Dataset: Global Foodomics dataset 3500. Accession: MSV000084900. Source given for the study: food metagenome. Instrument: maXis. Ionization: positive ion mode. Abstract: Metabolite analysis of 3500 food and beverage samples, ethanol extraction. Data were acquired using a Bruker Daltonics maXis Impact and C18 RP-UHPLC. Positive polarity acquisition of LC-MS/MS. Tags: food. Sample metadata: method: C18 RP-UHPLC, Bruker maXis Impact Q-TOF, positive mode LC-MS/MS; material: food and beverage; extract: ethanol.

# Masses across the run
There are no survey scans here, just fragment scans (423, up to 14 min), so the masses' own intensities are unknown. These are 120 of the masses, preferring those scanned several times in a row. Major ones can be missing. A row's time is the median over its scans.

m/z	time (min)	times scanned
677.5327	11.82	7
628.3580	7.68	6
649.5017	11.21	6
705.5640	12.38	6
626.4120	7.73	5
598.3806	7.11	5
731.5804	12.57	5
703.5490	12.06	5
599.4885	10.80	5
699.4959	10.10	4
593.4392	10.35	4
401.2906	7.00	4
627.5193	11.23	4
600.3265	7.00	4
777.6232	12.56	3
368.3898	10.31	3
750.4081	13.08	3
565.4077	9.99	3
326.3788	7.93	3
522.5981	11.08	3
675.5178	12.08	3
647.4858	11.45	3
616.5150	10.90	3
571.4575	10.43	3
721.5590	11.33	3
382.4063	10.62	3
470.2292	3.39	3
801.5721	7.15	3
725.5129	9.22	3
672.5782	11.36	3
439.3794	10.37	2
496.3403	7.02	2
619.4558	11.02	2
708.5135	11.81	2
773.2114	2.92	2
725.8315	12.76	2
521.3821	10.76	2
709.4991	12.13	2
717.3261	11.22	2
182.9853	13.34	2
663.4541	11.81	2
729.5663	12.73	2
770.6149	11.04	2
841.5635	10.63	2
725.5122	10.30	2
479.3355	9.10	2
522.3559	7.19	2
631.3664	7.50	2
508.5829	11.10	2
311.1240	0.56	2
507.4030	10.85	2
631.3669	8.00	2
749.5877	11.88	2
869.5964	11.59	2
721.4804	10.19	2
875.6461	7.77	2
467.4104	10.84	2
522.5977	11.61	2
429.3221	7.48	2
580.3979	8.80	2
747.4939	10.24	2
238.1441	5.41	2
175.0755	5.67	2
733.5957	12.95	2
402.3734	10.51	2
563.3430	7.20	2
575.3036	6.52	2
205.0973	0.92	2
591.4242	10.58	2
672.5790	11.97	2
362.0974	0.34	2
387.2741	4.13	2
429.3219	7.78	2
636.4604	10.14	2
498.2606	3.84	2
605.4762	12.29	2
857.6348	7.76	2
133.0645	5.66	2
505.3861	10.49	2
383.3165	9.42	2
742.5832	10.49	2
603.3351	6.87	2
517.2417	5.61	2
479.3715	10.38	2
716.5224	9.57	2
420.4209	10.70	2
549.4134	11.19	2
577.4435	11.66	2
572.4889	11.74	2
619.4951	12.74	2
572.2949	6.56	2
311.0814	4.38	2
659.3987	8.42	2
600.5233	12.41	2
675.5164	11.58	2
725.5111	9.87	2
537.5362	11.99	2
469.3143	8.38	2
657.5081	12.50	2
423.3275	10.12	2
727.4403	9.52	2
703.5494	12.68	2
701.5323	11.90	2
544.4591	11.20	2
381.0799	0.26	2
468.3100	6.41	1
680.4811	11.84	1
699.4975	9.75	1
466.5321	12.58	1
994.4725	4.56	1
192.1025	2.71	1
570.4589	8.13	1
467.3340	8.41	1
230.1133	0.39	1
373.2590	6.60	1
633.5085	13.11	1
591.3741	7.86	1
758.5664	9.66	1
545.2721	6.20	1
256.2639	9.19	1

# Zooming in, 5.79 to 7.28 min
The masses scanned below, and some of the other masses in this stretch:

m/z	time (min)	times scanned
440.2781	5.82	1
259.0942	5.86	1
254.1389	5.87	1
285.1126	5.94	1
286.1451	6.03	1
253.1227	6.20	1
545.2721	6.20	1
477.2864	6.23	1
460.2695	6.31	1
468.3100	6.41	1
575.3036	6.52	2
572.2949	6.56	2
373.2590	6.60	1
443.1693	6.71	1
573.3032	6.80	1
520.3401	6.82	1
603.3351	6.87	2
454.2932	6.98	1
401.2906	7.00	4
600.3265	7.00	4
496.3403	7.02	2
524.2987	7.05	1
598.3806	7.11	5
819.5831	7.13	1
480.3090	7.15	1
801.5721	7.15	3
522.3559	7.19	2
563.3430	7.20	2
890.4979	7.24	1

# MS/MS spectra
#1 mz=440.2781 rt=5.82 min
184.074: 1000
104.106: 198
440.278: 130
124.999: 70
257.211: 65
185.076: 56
Lipid: LPC 12:0 (C20H42NO7P, [M+H]+).
Peaks:
  440.278 C20H43NO7P+ precursor
  257.211 C15H29O3+
  184.074 C5H15NO4P+
  124.999 C2H6O4P+
  104.106 C5H14NO+

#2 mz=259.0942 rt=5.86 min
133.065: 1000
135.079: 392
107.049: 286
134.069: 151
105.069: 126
Ion C13H16NaO4+, likely [M+Na]+ of C13H16O4; structure open. Another ion of the same compound would help confirm this. (p = 0.81).
Peaks:
  135.079 C9H11O+
  133.065 C9H9O+
  107.049 C7H7O+
  105.069 C8H9+

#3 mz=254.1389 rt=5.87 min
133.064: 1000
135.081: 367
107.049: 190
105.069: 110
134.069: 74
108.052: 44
Elutes with scan 2, and together they fit one molecule, C13H16O4, as [M+Na]+ there and [M+NH4]+ here. The ion is then C13H20NO4+.
Peaks:
  135.081 C9H11O+
  133.064 C9H9O+
  107.049 C7H7O+
  105.069 C8H9+
Ranked candidates for C13H16O4 [M+NH4]+:
  Dihydrogalangal acetate, CCC(OC(C)=O)c1ccc(OC(C)=O)cc1 17%
  other 83%

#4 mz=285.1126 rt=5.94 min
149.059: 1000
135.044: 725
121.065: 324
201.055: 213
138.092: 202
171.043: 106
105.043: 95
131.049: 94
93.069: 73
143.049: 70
Ion C17H17O4+, likely [M+H]+ of C17H16O4; structure open. (p = 0.87).
Peaks:
  201.055 C12H9O3+
  149.059 C9H9O2+
  143.049 C10H7O+
  135.044 C8H7O2+
  131.049 C9H7O+
  121.065 C8H9O+
  93.069 C7H9+
Ranked candidates for C17H16O4 [M+H]+:
  Cc1c(O)ccc2c1OCC(c1ccc3c(c1)OCO3)C2 6%
  3,9-Dimethoxypterocarpan, COc1ccc2c(c1)OC1c3ccc(OC)cc3OCC21 5%
  other 89%

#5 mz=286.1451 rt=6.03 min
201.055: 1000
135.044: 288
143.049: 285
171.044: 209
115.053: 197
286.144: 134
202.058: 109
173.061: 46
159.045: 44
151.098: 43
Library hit: Piperine; C17H19NO3; [M+H]+; O=C(C=CC=Cc1ccc2c(c1)OCO2)N1CCCCC1.
Peaks:
  286.144 C17H20NO3+ precursor
  201.055 C12H9O3+
  171.044 C11H7O2+
  143.049 C10H7O+
  135.044 C8H7O2+
  115.053 C9H7+

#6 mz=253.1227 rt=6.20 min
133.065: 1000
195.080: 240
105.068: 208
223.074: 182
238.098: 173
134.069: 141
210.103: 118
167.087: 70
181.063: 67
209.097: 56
Ion C17H17O2+, likely [M+H]+ of C17H16O2; structure open. (p = 0.81).
Peaks:
  238.098 C16H14O2+•
  223.074 C15H11O2+
  210.103 C15H14O+•
  209.097 C15H13O+
  195.080 C14H11O+
  133.065 C9H9O+
Ranked candidates for C17H16O2 [M+H]+:
  nyasol, C=CC(C=Cc1ccc(O)cc1)c1ccc(O)cc1 12%
  other 88%

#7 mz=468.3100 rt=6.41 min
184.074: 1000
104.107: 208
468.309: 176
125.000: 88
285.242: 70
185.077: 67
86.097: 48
Fragments are those of a lysophosphatidylcholine. Mass fits LPC 14:0, C22H46NO7P, as [M+H]+.
Peaks:
  468.309 C22H47NO7P+ precursor
  285.242 C17H33O3+
  184.074 C5H15NO4P+
  125.000 C2H6O4P+
  104.107 C5H14NO+
  86.097 C5H12N+

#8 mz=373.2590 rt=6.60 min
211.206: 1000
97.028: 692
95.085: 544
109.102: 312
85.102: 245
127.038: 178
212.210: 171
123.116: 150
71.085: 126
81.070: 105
Composition C20H37O6+; not identified further. (p = 0.97).
Peaks:
  211.206 C14H27O+
  127.038 C6H7O3+
  123.116 C9H15+
  109.102 C8H13+
  97.028 C5H5O2+
  95.085 C7H11+
  85.102 C6H13+
  81.070 C6H9+
  71.085 C5H11+

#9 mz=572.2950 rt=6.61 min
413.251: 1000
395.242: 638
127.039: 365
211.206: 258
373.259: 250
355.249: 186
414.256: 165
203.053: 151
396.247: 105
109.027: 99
Fragments with one fitting formula: 127.039 C6H7O3+. No confident formula. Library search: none.

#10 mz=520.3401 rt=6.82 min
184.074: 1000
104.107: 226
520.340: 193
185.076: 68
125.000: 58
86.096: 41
Fragments are those of a lysophosphatidylcholine. Mass fits LPC 18:2, C26H50NO7P, as [M+H]+.
Peaks:
  520.340 C26H51NO7P+ precursor
  184.074 C5H15NO4P+
  125.000 C2H6O4P+
  104.107 C5H14NO+
  86.096 C5H12N+

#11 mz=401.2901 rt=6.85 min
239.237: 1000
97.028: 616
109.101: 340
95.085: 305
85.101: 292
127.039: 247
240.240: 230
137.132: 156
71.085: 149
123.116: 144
Neutral losses: C6H10O5 to 239.237. Tentative formulas, best first: C22H41O6+, score 0.81. If right, neutral C22H40O6, [M+H]+. If C22H41O6+: peaks explained: 239.237 C16H31O+, 137.132 C10H17+, 127.039 C6H7O3+, 123.116 C9H15+, 109.101 C8H13+, 97.028 C5H5O2+, 95.085 C7H11+, 85.101 C6H13+, 71.085 C5H11+. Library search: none.

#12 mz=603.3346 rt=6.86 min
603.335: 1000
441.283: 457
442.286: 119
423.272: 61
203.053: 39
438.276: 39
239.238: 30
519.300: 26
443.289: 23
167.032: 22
Ion C28H52NaO12+, likely [M+Na]+ of C28H52O12; structure open. (p = 0.96).
Peaks:
  603.335 C28H52NaO12+ precursor
  441.283 C22H42NaO7+
  423.272 C22H40NaO6+
  203.053 C6H12NaO6+
  167.032 C6H8NaO4+

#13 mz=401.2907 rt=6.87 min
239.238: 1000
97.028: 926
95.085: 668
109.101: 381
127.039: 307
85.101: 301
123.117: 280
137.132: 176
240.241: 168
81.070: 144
Neutral losses: C6H10O5 to 239.238. Fragments with one fitting formula: 137.132 C10H17+, 127.039 C6H7O3+, 123.117 C9H15+, 109.101 C8H13+, 97.028 C5H5O2+, 95.085 C7H11+, 85.101 C6H13+, 81.070 C6H9+. No confident formula. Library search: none.

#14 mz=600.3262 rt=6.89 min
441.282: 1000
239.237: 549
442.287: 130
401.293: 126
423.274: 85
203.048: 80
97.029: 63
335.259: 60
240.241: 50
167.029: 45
Tentative composition C27H52O12P+. What was isolated is the M+1 isotope of that ion. (p = 0.52)

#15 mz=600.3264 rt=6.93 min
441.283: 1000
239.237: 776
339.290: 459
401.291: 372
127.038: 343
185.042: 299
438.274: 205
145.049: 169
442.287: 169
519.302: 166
Fragments with one fitting formula: 145.049 C6H9O4+. No confident formula. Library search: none.

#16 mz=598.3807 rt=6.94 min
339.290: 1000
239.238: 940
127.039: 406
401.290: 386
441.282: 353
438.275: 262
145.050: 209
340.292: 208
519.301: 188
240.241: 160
Ion C28H56NO12+, likely [M+NH4]+ of C28H52O12; structure open.

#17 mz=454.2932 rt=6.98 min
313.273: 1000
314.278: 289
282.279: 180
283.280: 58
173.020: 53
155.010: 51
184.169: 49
LPE 16:0, C21H44NO7P, [M+H]+; lysophosphatidylethanolamine by its class-specific fragments.
Peaks:
  313.273 C19H37O3+
  282.279 C18H36NO+
  184.169 C11H22NO+
  173.020 C3H10O6P+
  155.010 C3H8O5P+

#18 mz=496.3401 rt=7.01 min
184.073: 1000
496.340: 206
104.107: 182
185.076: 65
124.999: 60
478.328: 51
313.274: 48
Level 3: LPC 16:0 | C24H50NO7P | [M+H]+.
Peaks:
  496.340 C24H51NO7P+ precursor
  478.328 C24H49NO6P+
  313.274 C19H37O3+
  184.073 C5H15NO4P+
  124.999 C2H6O4P+
  104.107 C5H14NO+

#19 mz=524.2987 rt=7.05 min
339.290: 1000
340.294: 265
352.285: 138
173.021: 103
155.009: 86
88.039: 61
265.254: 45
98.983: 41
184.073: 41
[M+H]+ of C24H46NO9P. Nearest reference: LPS 18:1; the fit is partial.
Peaks:
  352.285 C21H38NO3+
  339.290 C21H39O3+
  173.021 C3H10O6P+
  98.983 H4O4P+
  88.039 C3H6NO2+

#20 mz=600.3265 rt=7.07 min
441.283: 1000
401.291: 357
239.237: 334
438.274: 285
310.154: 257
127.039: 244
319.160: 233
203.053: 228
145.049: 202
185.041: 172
Neutral losses: C6H10O5 to 438.274. Fragments with one fitting formula: 127.039 C6H7O3+. No confident formula. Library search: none.

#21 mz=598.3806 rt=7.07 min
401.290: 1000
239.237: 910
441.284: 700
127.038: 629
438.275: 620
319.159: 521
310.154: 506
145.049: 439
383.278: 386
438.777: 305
Composition C28H56NO12+; not identified further.

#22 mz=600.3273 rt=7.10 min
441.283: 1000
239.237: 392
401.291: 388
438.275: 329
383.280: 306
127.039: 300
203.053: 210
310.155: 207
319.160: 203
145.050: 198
Fragments with one fitting formula: 127.039 C6H7O3+. No confident formula. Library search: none.

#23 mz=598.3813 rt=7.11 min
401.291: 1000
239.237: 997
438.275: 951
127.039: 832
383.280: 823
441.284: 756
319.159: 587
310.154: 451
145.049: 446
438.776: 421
Composition C28H56NO12+; not identified further.

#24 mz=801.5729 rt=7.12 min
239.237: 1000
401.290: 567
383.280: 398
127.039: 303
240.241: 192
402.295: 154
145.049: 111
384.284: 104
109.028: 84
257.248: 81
Tentative composition C44H81O12+. (p = 0.76).
Peaks:
  401.290 C22H41O6+
  383.280 C22H39O5+
  257.248 C16H33O2+
  239.237 C16H31O+
  145.049 C6H9O4+
  127.039 C6H7O3+
  109.028 C6H5O2+

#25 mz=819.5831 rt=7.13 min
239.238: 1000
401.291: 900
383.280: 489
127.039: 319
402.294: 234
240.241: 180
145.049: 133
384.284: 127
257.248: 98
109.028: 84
Composition C44H83O13+; not identified further.

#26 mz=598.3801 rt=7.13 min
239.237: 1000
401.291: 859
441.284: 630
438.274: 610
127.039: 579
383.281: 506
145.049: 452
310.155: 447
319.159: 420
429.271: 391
Composition C28H56NO12+; not identified further.

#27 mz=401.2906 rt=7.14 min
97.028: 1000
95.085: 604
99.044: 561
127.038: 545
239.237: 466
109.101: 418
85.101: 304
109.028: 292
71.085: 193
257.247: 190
Composition C22H41O6+; not identified further. (p = 1.00).
Peaks:
  257.247 C16H33O2+
  239.237 C16H31O+
  127.038 C6H7O3+
  109.101 C8H13+
  109.028 C6H5O2+
  99.044 C5H7O2+
  97.028 C5H5O2+
  95.085 C7H11+
  85.101 C6H13+
  71.085 C5H11+

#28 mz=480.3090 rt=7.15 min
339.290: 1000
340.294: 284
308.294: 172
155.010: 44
LPE 18:1, C23H46NO7P, [M+H]+; lysophosphatidylethanolamine by its class-specific fragments.
Peaks:
  339.290 C21H39O3+
  308.294 C20H38NO+
  155.010 C3H8O5P+

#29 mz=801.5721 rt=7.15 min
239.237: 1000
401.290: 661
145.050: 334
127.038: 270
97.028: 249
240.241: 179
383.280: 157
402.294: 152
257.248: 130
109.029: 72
Tentative composition C44H81O12+. (p = 0.76).
Peaks:
  401.290 C22H41O6+
  383.280 C22H39O5+
  257.248 C16H33O2+
  239.237 C16H31O+
  145.050 C6H9O4+
  127.038 C6H7O3+
  109.029 C6H5O2+
  97.028 C5H5O2+

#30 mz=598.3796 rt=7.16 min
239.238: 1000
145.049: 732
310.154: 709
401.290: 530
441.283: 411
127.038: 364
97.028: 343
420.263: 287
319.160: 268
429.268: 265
Ion C28H56NO12+, likely [M+NH4]+ of C28H52O12; structure open.

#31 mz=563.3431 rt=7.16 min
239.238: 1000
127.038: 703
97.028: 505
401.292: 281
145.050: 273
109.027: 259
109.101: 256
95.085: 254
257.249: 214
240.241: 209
Neutral losses: C12H20O10 to 239.238. Fragments with one fitting formula: 145.050 C7H5N4+, 109.101 C8H13+, 97.028 C5H5O2+, 95.085 C7H11+. No confident formula. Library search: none.

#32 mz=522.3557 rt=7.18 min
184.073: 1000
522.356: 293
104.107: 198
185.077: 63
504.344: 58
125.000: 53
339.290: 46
Lipid: LPC 18:1 (C26H52NO7P, [M+H]+). Double-bond position and branching are not determined.
Peaks:
  522.356 C26H53NO7P+ precursor
  504.344 C26H51NO6P+
  184.073 C5H15NO4P+
  125.000 C2H6O4P+
  104.107 C5H14NO+

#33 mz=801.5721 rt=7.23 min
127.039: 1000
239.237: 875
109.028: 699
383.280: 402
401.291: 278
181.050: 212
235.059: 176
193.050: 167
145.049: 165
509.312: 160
Tentative composition C44H81O12+. (p = 0.76).
Peaks:
  383.280 C22H39O5+
  239.237 C16H31O+
  235.059 C12H11O5+
  193.050 C10H9O4+
  181.050 C9H9O4+
  145.049 C6H9O4+
  127.039 C6H7O3+
  109.028 C6H5O2+

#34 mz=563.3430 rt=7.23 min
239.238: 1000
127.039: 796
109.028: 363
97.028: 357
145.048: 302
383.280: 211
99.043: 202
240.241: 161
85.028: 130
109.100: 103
Tentative composition C28H51O11+. (p = 0.85).
Peaks:
  383.280 C22H39O5+
  127.039 C6H7O3+
  109.100 C8H13+
  109.028 C6H5O2+
  99.043 C5H7O2+
  97.028 C5H5O2+
  85.028 C4H5O2+

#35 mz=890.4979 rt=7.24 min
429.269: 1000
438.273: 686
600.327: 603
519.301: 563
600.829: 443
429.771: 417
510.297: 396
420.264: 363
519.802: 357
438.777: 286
No confident formula. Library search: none.

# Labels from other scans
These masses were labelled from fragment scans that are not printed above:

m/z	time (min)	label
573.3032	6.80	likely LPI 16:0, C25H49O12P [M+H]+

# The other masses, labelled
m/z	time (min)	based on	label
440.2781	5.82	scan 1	LPC 12:0, C20H42NO7P [M+H]+
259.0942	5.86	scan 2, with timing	probably [M+Na]+ of the molecule that gives 254.1389 (C13H16O4)
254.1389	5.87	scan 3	probably C13H16O4 [M+NH4]+
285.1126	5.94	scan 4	probably C17H16O4 [M+H]+
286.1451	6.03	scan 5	putatively Piperine, C17H19NO3 [M+H]+
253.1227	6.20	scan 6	probably C17H16O2 [M+H]+
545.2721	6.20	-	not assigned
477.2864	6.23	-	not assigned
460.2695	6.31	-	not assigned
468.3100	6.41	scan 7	LPC 14:0, C22H46NO7P [M+H]+
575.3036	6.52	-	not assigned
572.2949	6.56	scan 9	not assigned
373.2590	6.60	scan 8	C20H37O6+
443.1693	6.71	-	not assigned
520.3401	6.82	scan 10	LPC 18:2, C26H50NO7P [M+H]+
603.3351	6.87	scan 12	probably C28H52O12 [M+Na]+
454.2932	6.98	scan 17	LPE 16:0, C21H44NO7P [M+H]+
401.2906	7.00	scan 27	C22H41O6+
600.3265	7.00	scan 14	perhaps an isotope peak of C27H52O12P+
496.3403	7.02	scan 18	LPC 16:0, C24H50NO7P [M+H]+
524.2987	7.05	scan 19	tentatively LPS 18:1 or an isomer, C24H46NO9P [M+H]+
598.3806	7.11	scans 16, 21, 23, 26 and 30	probably C28H52O12 [M+NH4]+
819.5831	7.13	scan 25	probably C44H83O13+
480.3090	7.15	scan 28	LPE 18:1, C23H46NO7P [M+H]+
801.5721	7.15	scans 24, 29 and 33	tentatively C44H81O12+
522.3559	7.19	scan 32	LPC 18:1, C26H52NO7P [M+H]+
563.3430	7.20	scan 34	tentatively C28H51O11+
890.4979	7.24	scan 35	not assigned

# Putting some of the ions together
- At 5.87 min, 2 masses probably come from one molecule, C13H16O4: 254.1389 [M+NH4]+ and 259.0942 [M+Na]+.